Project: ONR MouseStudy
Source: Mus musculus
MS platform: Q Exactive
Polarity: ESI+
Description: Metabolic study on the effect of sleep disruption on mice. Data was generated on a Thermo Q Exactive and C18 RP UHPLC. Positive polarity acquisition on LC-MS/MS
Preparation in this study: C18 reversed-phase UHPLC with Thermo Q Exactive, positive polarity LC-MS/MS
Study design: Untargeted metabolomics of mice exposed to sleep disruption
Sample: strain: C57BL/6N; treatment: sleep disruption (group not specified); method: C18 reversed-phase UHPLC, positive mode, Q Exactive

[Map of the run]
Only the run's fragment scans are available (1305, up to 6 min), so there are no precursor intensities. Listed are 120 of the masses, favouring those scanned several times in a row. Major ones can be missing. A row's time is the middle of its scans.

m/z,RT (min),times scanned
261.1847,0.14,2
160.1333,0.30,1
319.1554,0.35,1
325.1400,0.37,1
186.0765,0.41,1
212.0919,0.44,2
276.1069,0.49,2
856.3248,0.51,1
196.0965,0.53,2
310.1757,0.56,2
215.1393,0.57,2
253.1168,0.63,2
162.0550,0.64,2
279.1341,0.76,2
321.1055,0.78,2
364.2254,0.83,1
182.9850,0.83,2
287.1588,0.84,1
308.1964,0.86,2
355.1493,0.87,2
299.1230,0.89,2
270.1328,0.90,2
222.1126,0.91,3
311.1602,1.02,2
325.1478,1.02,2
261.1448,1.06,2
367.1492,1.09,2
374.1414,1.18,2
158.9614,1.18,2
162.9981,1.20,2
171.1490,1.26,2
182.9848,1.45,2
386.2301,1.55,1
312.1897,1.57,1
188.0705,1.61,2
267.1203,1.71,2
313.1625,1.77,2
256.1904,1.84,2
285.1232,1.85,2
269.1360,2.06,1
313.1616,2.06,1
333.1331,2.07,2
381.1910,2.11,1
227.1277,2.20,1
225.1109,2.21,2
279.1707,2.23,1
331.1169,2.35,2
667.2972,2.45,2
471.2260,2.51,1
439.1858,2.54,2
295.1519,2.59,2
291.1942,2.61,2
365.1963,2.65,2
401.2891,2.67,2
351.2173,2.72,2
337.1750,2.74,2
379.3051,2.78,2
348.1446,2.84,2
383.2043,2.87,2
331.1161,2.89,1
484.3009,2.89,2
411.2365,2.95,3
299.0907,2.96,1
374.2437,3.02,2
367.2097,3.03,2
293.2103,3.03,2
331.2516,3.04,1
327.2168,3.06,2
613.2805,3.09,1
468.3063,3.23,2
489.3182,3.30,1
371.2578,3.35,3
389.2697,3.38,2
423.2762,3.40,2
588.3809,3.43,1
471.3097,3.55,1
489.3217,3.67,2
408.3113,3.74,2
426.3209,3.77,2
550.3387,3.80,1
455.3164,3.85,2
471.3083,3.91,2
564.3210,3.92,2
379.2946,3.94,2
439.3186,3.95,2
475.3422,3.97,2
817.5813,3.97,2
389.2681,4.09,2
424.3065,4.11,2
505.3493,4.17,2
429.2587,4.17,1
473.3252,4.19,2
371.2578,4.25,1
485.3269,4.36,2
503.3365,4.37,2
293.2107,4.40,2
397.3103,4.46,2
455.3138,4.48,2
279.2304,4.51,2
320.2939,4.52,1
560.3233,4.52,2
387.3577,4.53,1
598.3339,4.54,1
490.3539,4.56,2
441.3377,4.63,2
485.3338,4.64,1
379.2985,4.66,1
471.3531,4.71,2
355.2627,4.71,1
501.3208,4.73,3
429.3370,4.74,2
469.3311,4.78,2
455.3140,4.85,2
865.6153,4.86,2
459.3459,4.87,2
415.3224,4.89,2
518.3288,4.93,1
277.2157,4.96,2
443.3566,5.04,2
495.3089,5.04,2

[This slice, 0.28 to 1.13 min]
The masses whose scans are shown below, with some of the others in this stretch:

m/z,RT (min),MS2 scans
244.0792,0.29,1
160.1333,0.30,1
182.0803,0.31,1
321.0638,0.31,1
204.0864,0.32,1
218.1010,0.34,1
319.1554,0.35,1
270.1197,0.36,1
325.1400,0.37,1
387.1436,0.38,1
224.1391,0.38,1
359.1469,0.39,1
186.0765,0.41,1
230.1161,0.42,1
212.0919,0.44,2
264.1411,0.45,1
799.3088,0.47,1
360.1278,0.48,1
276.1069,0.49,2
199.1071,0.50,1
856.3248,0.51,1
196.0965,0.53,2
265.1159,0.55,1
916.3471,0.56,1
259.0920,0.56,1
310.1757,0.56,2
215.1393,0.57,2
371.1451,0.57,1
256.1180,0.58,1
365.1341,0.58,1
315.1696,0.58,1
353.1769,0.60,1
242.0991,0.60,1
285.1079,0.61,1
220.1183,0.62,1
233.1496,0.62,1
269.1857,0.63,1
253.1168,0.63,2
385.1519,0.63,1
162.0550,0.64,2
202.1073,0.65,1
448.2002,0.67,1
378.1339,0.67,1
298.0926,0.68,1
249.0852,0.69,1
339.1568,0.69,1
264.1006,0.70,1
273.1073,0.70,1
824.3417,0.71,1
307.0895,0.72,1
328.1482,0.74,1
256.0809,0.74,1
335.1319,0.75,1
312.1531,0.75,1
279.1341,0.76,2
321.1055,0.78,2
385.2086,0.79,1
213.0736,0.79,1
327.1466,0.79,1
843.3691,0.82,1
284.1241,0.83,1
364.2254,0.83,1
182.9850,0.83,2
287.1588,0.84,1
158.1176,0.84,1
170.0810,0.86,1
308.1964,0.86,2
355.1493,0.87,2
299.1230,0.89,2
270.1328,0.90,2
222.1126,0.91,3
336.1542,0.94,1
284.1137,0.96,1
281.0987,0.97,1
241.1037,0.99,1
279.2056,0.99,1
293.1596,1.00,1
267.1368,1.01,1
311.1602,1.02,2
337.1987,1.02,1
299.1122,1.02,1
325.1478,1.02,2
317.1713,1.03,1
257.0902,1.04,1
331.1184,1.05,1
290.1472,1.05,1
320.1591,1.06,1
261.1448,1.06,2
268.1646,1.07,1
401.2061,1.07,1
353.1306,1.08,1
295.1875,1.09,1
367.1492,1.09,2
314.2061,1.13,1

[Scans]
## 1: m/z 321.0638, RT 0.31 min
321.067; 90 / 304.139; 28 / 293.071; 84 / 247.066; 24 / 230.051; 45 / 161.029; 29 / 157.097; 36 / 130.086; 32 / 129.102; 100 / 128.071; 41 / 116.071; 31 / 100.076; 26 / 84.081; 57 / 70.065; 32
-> Ranked ion formulas (unconfirmed): C13H13N4O4S+, score 0.16. Fragments with one fitting formula: 116.071 C5H10NO2+, 84.081 C5H10N+, 70.065 C4H8N+. Possible markers: 84.081 (lysine or pipecolate immonium), 70.065 (proline immonium).

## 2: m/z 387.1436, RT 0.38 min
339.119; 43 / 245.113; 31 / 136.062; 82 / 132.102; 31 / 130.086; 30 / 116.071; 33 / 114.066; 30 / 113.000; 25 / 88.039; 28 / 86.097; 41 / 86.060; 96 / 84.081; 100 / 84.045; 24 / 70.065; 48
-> Fragments with one fitting formula: 116.071 C5H10NO2+, 88.039 C3H6NO2+, 86.097 C5H12N+, 86.060 C4H8NO+, 84.081 C5H10N+, 84.045 C4H6NO+, 70.065 C4H8N+. Possible markers: 86.097 (leucine or isoleucine immonium), 84.081 (lysine or pipecolate immonium), 84.045 (glutamate or glutamine fragment).

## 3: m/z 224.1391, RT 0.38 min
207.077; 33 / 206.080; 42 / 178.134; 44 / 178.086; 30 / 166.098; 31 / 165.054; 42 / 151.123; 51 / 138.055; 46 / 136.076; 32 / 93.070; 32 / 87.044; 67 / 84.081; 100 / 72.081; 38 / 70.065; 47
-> Ion formula probably C11H18N3O2+.
Assigned peaks: 70.065 C4H8N+; 72.081 C4H10N+; 84.081 C5H10N+; 87.044 C4H7O2+; 93.070 C7H9+; 136.076 C8H10NO+; 138.055 C7H8NO2+; 151.123 C9H15N2+; 166.098 C8H12N3O+; 178.086 C10H12NO2+; 178.134 C10H16N3+

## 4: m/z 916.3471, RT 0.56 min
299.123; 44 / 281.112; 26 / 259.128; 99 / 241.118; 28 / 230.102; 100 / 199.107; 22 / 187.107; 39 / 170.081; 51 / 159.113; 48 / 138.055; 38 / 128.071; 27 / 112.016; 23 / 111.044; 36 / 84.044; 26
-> Fragments with one fitting formula: 111.044 C6H7O2+, 84.044 C4H6NO+. Possible markers: 84.044 (glutamate or glutamine fragment).

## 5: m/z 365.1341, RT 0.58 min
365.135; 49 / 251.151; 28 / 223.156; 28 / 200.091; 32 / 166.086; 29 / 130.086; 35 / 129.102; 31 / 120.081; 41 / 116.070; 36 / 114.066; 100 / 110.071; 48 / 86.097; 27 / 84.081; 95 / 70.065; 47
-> Fragments with one fitting formula: 120.081 C8H10N+, 116.070 C5H10NO2+, 86.097 C5H12N+, 84.081 C5H10N+, 70.065 C4H8N+. Possible markers: 120.081 (phenylalanine immonium), 86.097 (leucine or isoleucine immonium), 84.081 (lysine or pipecolate immonium).

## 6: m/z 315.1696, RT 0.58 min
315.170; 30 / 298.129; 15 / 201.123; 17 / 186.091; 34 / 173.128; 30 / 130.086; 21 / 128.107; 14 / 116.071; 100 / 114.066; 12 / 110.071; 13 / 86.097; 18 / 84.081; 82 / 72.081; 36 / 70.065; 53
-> Ion formula probably C18H23N2O3+. This spectrum alone may not be enough to confirm it.
Assigned peaks: 70.065 C4H8N+; 72.081 C4H10N+; 84.081 C5H10N+; 86.097 C5H12N+; 116.071 C5H10NO2+; 128.107 C7H14NO+; 130.086 C6H12NO2+; 173.128 C8H17N2O2+; 186.091 C12H12NO+; 201.123 C9H17N2O3+; 315.170 C18H23N2O3+ precursor

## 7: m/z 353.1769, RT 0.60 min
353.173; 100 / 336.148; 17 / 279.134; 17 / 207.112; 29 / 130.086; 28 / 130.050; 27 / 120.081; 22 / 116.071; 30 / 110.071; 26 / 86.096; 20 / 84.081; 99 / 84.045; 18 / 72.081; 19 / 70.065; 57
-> Ranked ion formulas (unconfirmed): C14H26N4NaO5+, score 0.10. Fragments with one fitting formula: 130.050 C5H8NO3+, 120.081 C8H10N+, 116.071 C5H10NO2+, 86.096 C5H12N+, 84.081 C5H10N+, 84.045 C4H6NO+, 72.081 C4H10N+, 70.065 C4H8N+. Possible markers: 120.081 (phenylalanine immonium), 86.096 (leucine or isoleucine immonium), 84.081 (lysine or pipecolate immonium).

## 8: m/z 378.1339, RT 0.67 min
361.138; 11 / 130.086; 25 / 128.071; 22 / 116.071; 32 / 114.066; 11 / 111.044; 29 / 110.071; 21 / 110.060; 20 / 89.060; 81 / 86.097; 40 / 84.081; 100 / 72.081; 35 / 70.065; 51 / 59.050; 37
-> Fragments with one fitting formula: 128.071 C6H10NO2+, 116.071 C5H10NO2+, 110.071 C5H8N3+, 110.060 C6H8NO+, 89.060 C4H9O2+, 86.097 C5H12N+, 84.081 C5H10N+, 72.081 C4H10N+, 70.065 C4H8N+, 59.050 C3H7O+. Possible markers: 110.071 (histidine immonium), 89.060 (polyethylene glycol unit), 86.097 (leucine or isoleucine immonium).

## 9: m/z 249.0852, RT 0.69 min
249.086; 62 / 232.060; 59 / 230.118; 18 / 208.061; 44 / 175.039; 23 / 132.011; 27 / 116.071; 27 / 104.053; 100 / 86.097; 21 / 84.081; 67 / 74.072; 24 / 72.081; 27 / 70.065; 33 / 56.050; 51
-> Ion formula probably C10H14N2NaO4+. This ion alone may not settle the call.
Assigned peaks: 56.050 C3H6N+; 70.065 C4H8N+; 72.081 C4H10N+; 84.081 C5H10N+; 86.097 C5H12N+; 116.071 C5H10NO2+; 175.039 C10H7O3+; 208.061 C10H10NO4+; 249.086 C10H14N2NaO4+ precursor

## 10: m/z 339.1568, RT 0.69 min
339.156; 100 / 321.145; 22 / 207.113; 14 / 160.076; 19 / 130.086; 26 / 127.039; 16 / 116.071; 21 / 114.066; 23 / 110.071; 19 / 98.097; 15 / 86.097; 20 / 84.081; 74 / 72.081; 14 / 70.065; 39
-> Precursor loses H2O to 321.145. Fragments with one fitting formula: 116.071 C5H10NO2+, 98.097 C6H12N+, 86.097 C5H12N+, 84.081 C5H10N+, 72.081 C4H10N+, 70.065 C4H8N+. Possible markers: 86.097 (leucine or isoleucine immonium), 84.081 (lysine or pipecolate immonium), 70.065 (proline immonium).

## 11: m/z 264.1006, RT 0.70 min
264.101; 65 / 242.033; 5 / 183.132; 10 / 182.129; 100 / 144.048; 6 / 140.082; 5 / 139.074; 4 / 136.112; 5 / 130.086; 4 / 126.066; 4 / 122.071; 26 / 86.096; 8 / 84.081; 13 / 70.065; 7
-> Ranked ion formulas (unconfirmed): C9H18N3O4S+, score 0.22. Fragments with one fitting formula: 86.096 C5H12N+, 84.081 C5H10N+, 70.065 C4H8N+.

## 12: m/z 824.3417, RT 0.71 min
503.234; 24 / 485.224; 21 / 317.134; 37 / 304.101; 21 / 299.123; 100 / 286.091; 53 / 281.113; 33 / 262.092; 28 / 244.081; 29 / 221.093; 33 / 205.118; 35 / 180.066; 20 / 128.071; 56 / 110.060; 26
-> Fragments with one fitting formula: 128.071 C6H10NO2+.

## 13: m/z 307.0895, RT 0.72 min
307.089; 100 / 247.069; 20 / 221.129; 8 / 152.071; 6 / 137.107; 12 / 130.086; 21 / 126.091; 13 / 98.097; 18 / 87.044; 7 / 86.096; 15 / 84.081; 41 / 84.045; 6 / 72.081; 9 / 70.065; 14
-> Ion formula probably C12H16N2NaO6+. This ion alone may not settle the call.
Assigned peaks: 70.065 C4H8N+; 72.081 C4H10N+; 84.045 C4H6NO+; 84.081 C5H10N+; 86.096 C5H12N+; 87.044 C4H7O2+; 98.097 C6H12N+; 126.091 C7H12NO+; 130.086 C6H12NO2+; 137.107 C8H13N2+; 152.071 C8H10NO2+; 247.069 C10H12N2NaO4+; 307.089 C12H16N2NaO6+ precursor

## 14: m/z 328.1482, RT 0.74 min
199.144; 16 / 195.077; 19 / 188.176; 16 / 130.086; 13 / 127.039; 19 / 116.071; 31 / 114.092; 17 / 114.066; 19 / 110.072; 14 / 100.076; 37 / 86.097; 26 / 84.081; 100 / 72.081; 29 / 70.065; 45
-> Ion formula probably C12H23N3NaO6+. This ion alone may not settle the call.
Assigned peaks: 70.065 C4H8N+; 72.081 C4H10N+; 84.081 C5H10N+; 86.097 C5H12N+; 100.076 C5H10NO+; 110.072 C5H8N3+; 114.066 C4H8N3O+; 114.092 C6H12NO+; 116.071 C5H10NO2+; 127.039 C6H7O3+; 130.086 C6H12NO2+; 188.176 C9H22N3O+; 195.077 C9H11N2O3+; 199.144 C10H19N2O2+

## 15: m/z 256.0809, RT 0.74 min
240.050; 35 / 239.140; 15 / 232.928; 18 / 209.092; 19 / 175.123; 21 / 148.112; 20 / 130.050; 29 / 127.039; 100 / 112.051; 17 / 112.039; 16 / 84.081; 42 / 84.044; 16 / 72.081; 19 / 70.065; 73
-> Likely formula C11H13NO6 ([M+H]+, ion C11H14NO6+).
Assigned peaks: 70.065 C4H8N+; 72.081 C4H10N+; 84.044 C4H6NO+; 84.081 C5H10N+; 112.039 C5H6NO2+; 127.039 C6H7O3+; 130.050 C5H8NO3+; 240.050 C10H10NO6+

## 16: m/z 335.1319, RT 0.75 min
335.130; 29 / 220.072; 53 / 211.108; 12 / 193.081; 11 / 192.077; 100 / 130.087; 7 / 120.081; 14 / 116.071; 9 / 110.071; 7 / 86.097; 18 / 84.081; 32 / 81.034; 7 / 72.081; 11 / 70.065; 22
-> Fragments with one fitting formula: 130.087 C6H12NO2+, 120.081 C8H10N+, 116.071 C5H10NO2+, 86.097 C5H12N+, 84.081 C5H10N+, 81.034 C5H5O+, 72.081 C4H10N+, 70.065 C4H8N+. Possible markers: 86.097 (leucine or isoleucine immonium), 84.081 (lysine or pipecolate immonium), 70.065 (proline immonium).

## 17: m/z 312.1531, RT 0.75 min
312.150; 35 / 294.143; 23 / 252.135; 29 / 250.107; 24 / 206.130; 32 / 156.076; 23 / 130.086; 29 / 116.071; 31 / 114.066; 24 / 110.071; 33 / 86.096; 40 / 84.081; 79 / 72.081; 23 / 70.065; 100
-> Likely formula C12H23N3O5 ([M+Na]+, ion C12H23N3NaO5+). This ion alone may not settle the call.
Assigned peaks: 70.065 C4H8N+; 72.081 C4H10N+; 84.081 C5H10N+; 86.096 C5H12N+; 110.071 C5H8N3+; 114.066 C4H8N3O+; 116.071 C5H10NO2+; 130.086 C6H12NO2+; 156.076 C6H10N3O2+; 206.130 C11H16N3O+; 252.135 C12H18N3O3+; 294.143 C12H21N3NaO4+; 312.150 C12H23N3NaO5+ precursor

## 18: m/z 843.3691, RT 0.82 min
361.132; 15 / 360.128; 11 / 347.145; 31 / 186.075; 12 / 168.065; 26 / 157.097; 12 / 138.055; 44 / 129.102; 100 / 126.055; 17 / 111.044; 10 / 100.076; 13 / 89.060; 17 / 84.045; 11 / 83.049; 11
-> Fragments with one fitting formula: 89.060 C4H9O2+, 84.045 C4H6NO+. Possible markers: 89.060 (polyethylene glycol unit).

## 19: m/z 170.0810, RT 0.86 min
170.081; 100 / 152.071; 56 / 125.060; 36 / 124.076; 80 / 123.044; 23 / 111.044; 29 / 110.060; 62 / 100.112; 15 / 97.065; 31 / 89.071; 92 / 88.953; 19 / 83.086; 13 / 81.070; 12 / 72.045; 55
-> Composition C8H12NO3+; not identified further.
Assigned peaks: 72.045 C3H6NO+; 81.070 C6H9+; 83.086 C6H11+; 97.065 C6H9O+; 110.060 C6H8NO+; 111.044 C6H7O2+; 123.044 C7H7O2+; 124.076 C7H10NO+; 125.060 C7H9O2+; 152.071 C8H10NO2+; 170.081 C8H12NO3+ precursor

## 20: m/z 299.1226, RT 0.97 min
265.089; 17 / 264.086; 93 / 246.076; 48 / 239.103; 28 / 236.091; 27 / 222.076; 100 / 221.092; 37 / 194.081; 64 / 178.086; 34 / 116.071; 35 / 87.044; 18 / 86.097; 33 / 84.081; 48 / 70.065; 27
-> Ion formula probably C13H19N2O6+.
Possible structures for C13H15NO6 [M+NH4]+ (probability): O=C(O)CCc1cc(O)c2n(c1=O)C(C(=O)O)CCC2 (0.16); none of these (0.84)
Assigned peaks: 70.065 C4H8N+; 84.081 C5H10N+; 86.097 C5H12N+; 87.044 C4H7O2+; 116.071 C5H10NO2+; 178.086 C10H12NO2+; 194.081 C10H12NO3+; 221.092 C11H13N2O3+; 222.076 C11H12NO4+; 236.091 C12H14NO4+; 239.103 C11H15N2O4+; 246.076 C13H12NO4+; 264.086 C13H14NO5+

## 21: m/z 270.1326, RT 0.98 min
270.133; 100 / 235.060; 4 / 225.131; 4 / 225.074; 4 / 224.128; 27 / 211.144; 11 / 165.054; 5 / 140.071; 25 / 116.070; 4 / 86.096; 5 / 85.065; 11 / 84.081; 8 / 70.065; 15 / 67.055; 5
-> Ion formula probably C11H21NNaO5+. This ion alone may not settle the call.
Assigned peaks: 67.055 C5H7+; 70.065 C4H8N+; 84.081 C5H10N+; 85.065 C5H9O+; 86.096 C5H12N+; 116.070 C5H10NO2+; 140.071 C7H10NO2+; 165.054 C9H9O3+; 225.074 C9H14NaO5+; 270.133 C11H21NNaO5+ precursor

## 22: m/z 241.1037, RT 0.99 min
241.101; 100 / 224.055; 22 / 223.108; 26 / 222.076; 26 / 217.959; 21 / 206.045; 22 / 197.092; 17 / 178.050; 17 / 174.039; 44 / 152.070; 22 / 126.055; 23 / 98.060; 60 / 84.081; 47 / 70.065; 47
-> No annotation.

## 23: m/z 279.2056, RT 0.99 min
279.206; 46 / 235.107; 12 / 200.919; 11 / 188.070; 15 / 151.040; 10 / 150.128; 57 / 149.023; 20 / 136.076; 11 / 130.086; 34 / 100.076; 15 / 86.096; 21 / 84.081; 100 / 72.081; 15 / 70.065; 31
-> Ion formula probably C16H27N2O2+.
Assigned peaks: 70.065 C4H8N+; 72.081 C4H10N+; 84.081 C5H10N+; 86.096 C5H12N+; 100.076 C5H10NO+; 130.086 C6H12NO2+; 136.076 C8H10NO+; 150.128 C10H16N+; 279.206 C16H27N2O2+ precursor

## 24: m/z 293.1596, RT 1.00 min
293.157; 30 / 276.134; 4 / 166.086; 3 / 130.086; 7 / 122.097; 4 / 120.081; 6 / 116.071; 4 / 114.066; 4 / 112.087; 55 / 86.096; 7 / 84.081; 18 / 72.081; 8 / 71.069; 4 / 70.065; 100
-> Ion formula probably C14H21N4O3+.
Assigned peaks: 70.065 C4H8N+; 72.081 C4H10N+; 84.081 C5H10N+; 86.096 C5H12N+; 112.087 C5H10N3+; 114.066 C4H8N3O+; 120.081 C8H10N+; 122.097 C8H12N+; 130.086 C6H12NO2+

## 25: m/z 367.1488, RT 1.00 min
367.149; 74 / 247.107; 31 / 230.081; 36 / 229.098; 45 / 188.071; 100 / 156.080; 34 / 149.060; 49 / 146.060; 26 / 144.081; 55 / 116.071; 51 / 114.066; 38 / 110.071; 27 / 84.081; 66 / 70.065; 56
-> Tentatively 1-beta-D-Glucopyranosyl-L-tryptophan, NC(Cc1cn(C2OC(CO)C(O)C(O)C2O)c2ccccc12)C(=O)O or a related isomer (C17H22N2O7, [M+H]+).
Possible structures for C17H22N2O7 [M+H]+ (probability): 1-beta-D-Glucopyranosyl-L-tryptophan, NC(Cc1cn(C2OC(CO)C(O)C(O)C2O)c2ccccc12)C(=O)O (0.20); Tryptophan 2-C-mannoside, NC(Cc1c(C2OC(CO)C(O)C(O)C2O)[nH]c2ccccc12)C(=O)O (0.07); none of these (0.73)
Assigned peaks: 70.065 C4H8N+; 84.081 C5H10N+; 116.071 C5H10NO2+; 144.081 C10H10N+; 146.060 C9H8NO+; 149.060 C9H9O2+; 156.080 C11H10N+; 188.071 C11H10NO2+; 229.098 C13H13N2O2+; 230.081 C13H12NO3+; 247.107 C13H15N2O3+; 367.149 C17H23N2O7+ precursor

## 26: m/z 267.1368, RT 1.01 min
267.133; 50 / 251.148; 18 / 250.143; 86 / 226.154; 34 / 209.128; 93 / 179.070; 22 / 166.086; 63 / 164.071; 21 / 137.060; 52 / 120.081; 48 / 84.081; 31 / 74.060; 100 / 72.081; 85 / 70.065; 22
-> Fragments with one fitting formula: 120.081 C8H10N+, 84.081 C5H10N+, 74.060 C3H8NO+, 72.081 C4H10N+, 70.065 C4H8N+. Possible markers: 120.081 (phenylalanine immonium), 84.081 (lysine or pipecolate immonium), 70.065 (proline immonium).

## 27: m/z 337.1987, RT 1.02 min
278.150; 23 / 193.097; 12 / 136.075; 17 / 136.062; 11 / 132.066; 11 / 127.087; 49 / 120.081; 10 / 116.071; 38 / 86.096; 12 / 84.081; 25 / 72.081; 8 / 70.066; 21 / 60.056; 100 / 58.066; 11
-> Fragments with one fitting formula: 132.066 C5H10NO3+, 120.081 C8H10N+, 116.071 C5H10NO2+, 86.096 C5H12N+, 84.081 C5H10N+, 72.081 C4H10N+, 70.066 C4H8N+, 58.066 C3H8N+. Possible markers: 84.081 (lysine or pipecolate immonium), 70.066 (proline immonium).

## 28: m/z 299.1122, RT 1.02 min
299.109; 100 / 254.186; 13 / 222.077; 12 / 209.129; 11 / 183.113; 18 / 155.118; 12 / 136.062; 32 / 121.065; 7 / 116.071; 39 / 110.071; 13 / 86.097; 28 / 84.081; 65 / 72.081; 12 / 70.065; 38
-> Fragments with one fitting formula: 116.071 C5H10NO2+, 86.097 C5H12N+, 84.081 C5H10N+, 72.081 C4H10N+, 70.065 C4H8N+. Possible markers: 86.097 (leucine or isoleucine immonium), 84.081 (lysine or pipecolate immonium), 70.065 (proline immonium).

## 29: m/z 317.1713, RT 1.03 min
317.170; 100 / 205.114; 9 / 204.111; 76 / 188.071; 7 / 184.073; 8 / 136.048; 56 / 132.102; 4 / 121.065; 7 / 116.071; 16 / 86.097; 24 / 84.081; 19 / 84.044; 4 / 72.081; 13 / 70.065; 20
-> Ion formula probably C14H25N2O6+.
Assigned peaks: 70.065 C4H8N+; 72.081 C4H10N+; 84.044 C4H6NO+; 84.081 C5H10N+; 86.097 C5H12N+; 116.071 C5H10NO2+; 121.065 C8H9O+; 132.102 C6H14NO2+; 188.071 C11H10NO2+; 317.170 C14H25N2O6+ precursor

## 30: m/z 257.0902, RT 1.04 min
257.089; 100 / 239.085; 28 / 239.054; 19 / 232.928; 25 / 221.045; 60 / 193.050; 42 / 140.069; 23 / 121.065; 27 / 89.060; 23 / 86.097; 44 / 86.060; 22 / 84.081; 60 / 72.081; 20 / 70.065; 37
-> Likely metal adduct ion.

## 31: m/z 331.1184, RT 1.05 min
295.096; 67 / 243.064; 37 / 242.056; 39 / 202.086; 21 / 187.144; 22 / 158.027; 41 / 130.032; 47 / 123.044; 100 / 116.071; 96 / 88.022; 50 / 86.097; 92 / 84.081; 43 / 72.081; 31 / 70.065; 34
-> Fragments with one fitting formula: 116.071 C5H10NO2+, 86.097 C5H12N+, 84.081 C5H10N+, 72.081 C4H10N+, 70.065 C4H8N+. Possible markers: 86.097 (leucine or isoleucine immonium), 84.081 (lysine or pipecolate immonium), 70.065 (proline immonium).

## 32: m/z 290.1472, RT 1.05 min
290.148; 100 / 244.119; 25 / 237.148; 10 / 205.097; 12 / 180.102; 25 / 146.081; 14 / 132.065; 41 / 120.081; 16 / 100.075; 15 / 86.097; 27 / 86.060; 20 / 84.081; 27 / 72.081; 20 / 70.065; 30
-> Ion formula probably C13H21N3NaO3+. This ion alone may not settle the call.
Assigned peaks: 70.065 C4H8N+; 72.081 C4H10N+; 84.081 C5H10N+; 86.060 C4H8NO+; 86.097 C5H12N+; 100.075 C5H10NO+; 120.081 C8H10N+; 132.065 C5H10NO3+; 146.081 C6H12NO3+; 180.102 C10H14NO2+; 205.097 C11H13N2O2+; 237.148 C12H19N3O2+•; 244.119 C12H17N2NaO2+•; 290.148 C13H21N3NaO3+ precursor

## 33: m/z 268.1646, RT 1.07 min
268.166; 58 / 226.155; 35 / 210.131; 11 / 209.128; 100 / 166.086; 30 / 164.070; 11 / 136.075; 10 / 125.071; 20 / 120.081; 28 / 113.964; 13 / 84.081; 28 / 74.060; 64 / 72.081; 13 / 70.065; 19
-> Ion formula probably C13H22N3O3+.
Assigned peaks: 70.065 C4H8N+; 72.081 C4H10N+; 74.060 C3H8NO+; 84.081 C5H10N+; 120.081 C8H10N+; 125.071 C6H9N2O+; 136.075 C8H10NO+; 164.070 C9H10NO2+; 166.086 C9H12NO2+; 209.128 C11H17N2O2+; 226.155 C11H20N3O2+; 268.166 C13H22N3O3+ precursor

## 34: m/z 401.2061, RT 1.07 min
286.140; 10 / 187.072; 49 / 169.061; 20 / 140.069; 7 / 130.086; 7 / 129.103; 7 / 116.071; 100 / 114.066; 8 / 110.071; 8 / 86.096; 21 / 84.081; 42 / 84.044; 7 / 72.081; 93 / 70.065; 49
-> Fragments with one fitting formula: 129.103 C6H13N2O+, 116.071 C5H10NO2+, 110.071 C5H8N3+, 86.096 C5H12N+, 84.081 C5H10N+, 84.044 C4H6NO+, 72.081 C4H10N+, 70.065 C4H8N+. Possible markers: 86.096 (leucine or isoleucine immonium), 84.081 (lysine or pipecolate immonium), 70.065 (proline immonium).

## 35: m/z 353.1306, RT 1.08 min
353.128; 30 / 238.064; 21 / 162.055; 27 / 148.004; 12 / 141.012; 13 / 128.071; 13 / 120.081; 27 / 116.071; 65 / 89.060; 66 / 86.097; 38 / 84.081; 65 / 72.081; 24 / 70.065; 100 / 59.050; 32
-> Ranked ion formulas (unconfirmed): C20H21N2O2S+, score 0.21; C12H25N4O4S2+, score 0.08. Fragments with one fitting formula: 128.071 C6H10NO2+, 120.081 C8H10N+, 116.071 C5H10NO2+, 89.060 C4H9O2+, 86.097 C5H12N+, 84.081 C5H10N+, 72.081 C4H10N+, 70.065 C4H8N+, 59.050 C3H7O+. Possible markers: 120.081 (phenylalanine immonium), 89.060 (polyethylene glycol unit), 86.097 (leucine or isoleucine immonium).

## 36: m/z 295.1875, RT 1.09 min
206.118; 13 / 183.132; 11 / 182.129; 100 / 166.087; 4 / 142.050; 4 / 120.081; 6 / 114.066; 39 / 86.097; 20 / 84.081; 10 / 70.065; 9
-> Fragments with one fitting formula: 120.081 C8H10N+, 86.097 C5H12N+, 84.081 C5H10N+, 70.065 C4H8N+. Possible markers: 86.097 (leucine or isoleucine immonium).

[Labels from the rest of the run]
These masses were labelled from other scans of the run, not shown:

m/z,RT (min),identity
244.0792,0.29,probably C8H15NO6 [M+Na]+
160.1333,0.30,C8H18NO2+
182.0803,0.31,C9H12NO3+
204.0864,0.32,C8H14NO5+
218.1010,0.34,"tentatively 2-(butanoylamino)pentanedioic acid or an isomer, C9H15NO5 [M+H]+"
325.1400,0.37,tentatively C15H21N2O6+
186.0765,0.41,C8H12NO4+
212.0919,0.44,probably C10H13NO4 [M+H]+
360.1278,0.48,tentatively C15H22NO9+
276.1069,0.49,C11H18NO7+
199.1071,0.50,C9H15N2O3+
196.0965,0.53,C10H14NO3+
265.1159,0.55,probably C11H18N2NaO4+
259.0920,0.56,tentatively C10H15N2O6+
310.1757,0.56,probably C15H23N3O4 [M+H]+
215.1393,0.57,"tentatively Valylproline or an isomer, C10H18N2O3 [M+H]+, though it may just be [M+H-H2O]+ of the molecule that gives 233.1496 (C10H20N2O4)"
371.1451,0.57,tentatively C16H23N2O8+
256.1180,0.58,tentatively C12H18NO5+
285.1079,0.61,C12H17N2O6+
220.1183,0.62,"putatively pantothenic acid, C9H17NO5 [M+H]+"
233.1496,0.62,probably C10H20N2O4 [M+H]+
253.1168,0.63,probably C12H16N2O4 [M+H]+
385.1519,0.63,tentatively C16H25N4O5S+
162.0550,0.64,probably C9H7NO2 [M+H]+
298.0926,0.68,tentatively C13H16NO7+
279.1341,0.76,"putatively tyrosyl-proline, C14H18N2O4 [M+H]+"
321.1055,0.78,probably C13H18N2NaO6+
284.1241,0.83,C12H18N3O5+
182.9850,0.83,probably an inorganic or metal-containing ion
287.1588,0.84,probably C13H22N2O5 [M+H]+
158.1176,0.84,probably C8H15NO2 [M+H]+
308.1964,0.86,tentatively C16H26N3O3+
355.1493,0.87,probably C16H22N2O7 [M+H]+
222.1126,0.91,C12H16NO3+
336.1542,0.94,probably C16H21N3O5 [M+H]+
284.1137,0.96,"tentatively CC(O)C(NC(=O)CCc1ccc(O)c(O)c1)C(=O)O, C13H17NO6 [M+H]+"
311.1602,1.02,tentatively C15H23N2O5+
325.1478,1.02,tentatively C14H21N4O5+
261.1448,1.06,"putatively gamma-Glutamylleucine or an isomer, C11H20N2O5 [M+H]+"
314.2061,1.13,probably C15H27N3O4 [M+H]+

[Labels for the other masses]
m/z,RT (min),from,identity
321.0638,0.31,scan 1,not assigned
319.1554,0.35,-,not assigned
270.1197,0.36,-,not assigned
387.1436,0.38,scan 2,not assigned
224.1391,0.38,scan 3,tentatively C11H18N3O2+
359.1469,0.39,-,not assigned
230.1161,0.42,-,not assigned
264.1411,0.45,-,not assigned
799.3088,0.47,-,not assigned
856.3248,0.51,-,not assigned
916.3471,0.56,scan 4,not assigned
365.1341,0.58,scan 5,not assigned
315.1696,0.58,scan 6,tentatively C18H23N2O3+
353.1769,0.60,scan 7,not assigned
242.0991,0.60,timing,probably [M+Na]+ of the molecule that gives 220.1183 (putatively pantothenic acid)
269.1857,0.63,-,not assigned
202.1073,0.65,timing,probably [M+H-H2O]+ of the molecule that gives 220.1183 (putatively pantothenic acid)
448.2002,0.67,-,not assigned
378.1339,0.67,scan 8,not assigned
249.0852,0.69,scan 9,tentatively C10H14N2NaO4+
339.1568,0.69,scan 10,not assigned
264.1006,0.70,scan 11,not assigned
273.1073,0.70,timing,probably [M+NH4]+ of the molecule that gives 256.0809 (C11H13NO6)
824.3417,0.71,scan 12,not assigned
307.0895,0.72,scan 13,tentatively C12H16N2NaO6+
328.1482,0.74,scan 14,tentatively C12H23N3NaO6+
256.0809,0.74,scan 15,probably C11H13NO6 [M+H]+
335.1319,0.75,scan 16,not assigned
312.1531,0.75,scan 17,probably C12H23N3O5 [M+Na]+
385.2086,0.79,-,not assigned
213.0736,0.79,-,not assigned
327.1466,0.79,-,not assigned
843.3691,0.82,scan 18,not assigned
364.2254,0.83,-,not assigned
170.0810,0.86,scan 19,C8H12NO3+
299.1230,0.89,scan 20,tentatively C13H19N2O6+
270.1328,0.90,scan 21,tentatively C11H21NNaO5+
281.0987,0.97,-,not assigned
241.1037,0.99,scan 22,not assigned
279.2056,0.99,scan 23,tentatively C16H27N2O2+
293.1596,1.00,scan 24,tentatively C14H21N4O3+
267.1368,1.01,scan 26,not assigned
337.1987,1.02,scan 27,not assigned
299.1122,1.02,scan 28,not assigned
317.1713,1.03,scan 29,tentatively C14H25N2O6+
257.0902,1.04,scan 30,probably a metal adduct ion
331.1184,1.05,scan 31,not assigned
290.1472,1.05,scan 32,tentatively C13H21N3NaO3+
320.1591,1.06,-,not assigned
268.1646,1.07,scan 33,tentatively C13H22N3O3+
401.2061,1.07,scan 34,not assigned
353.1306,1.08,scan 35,not assigned
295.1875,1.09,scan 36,not assigned
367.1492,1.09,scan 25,"tentatively 1-beta-D-Glucopyranosyl-L-tryptophan or an isomer, C17H22N2O7 [M+H]+"

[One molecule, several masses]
- At 0.62 min, 3 masses probably come from one molecule, putatively pantothenic acid (C9H17NO5): 220.1183 [M+H]+, 242.0991 [M+Na]+ and 202.1073 [M+H-H2O]+.
- At 0.74 min, 2 masses probably come from one molecule, C11H13NO6: 256.0809 [M+H]+ and 273.1073 [M+NH4]+.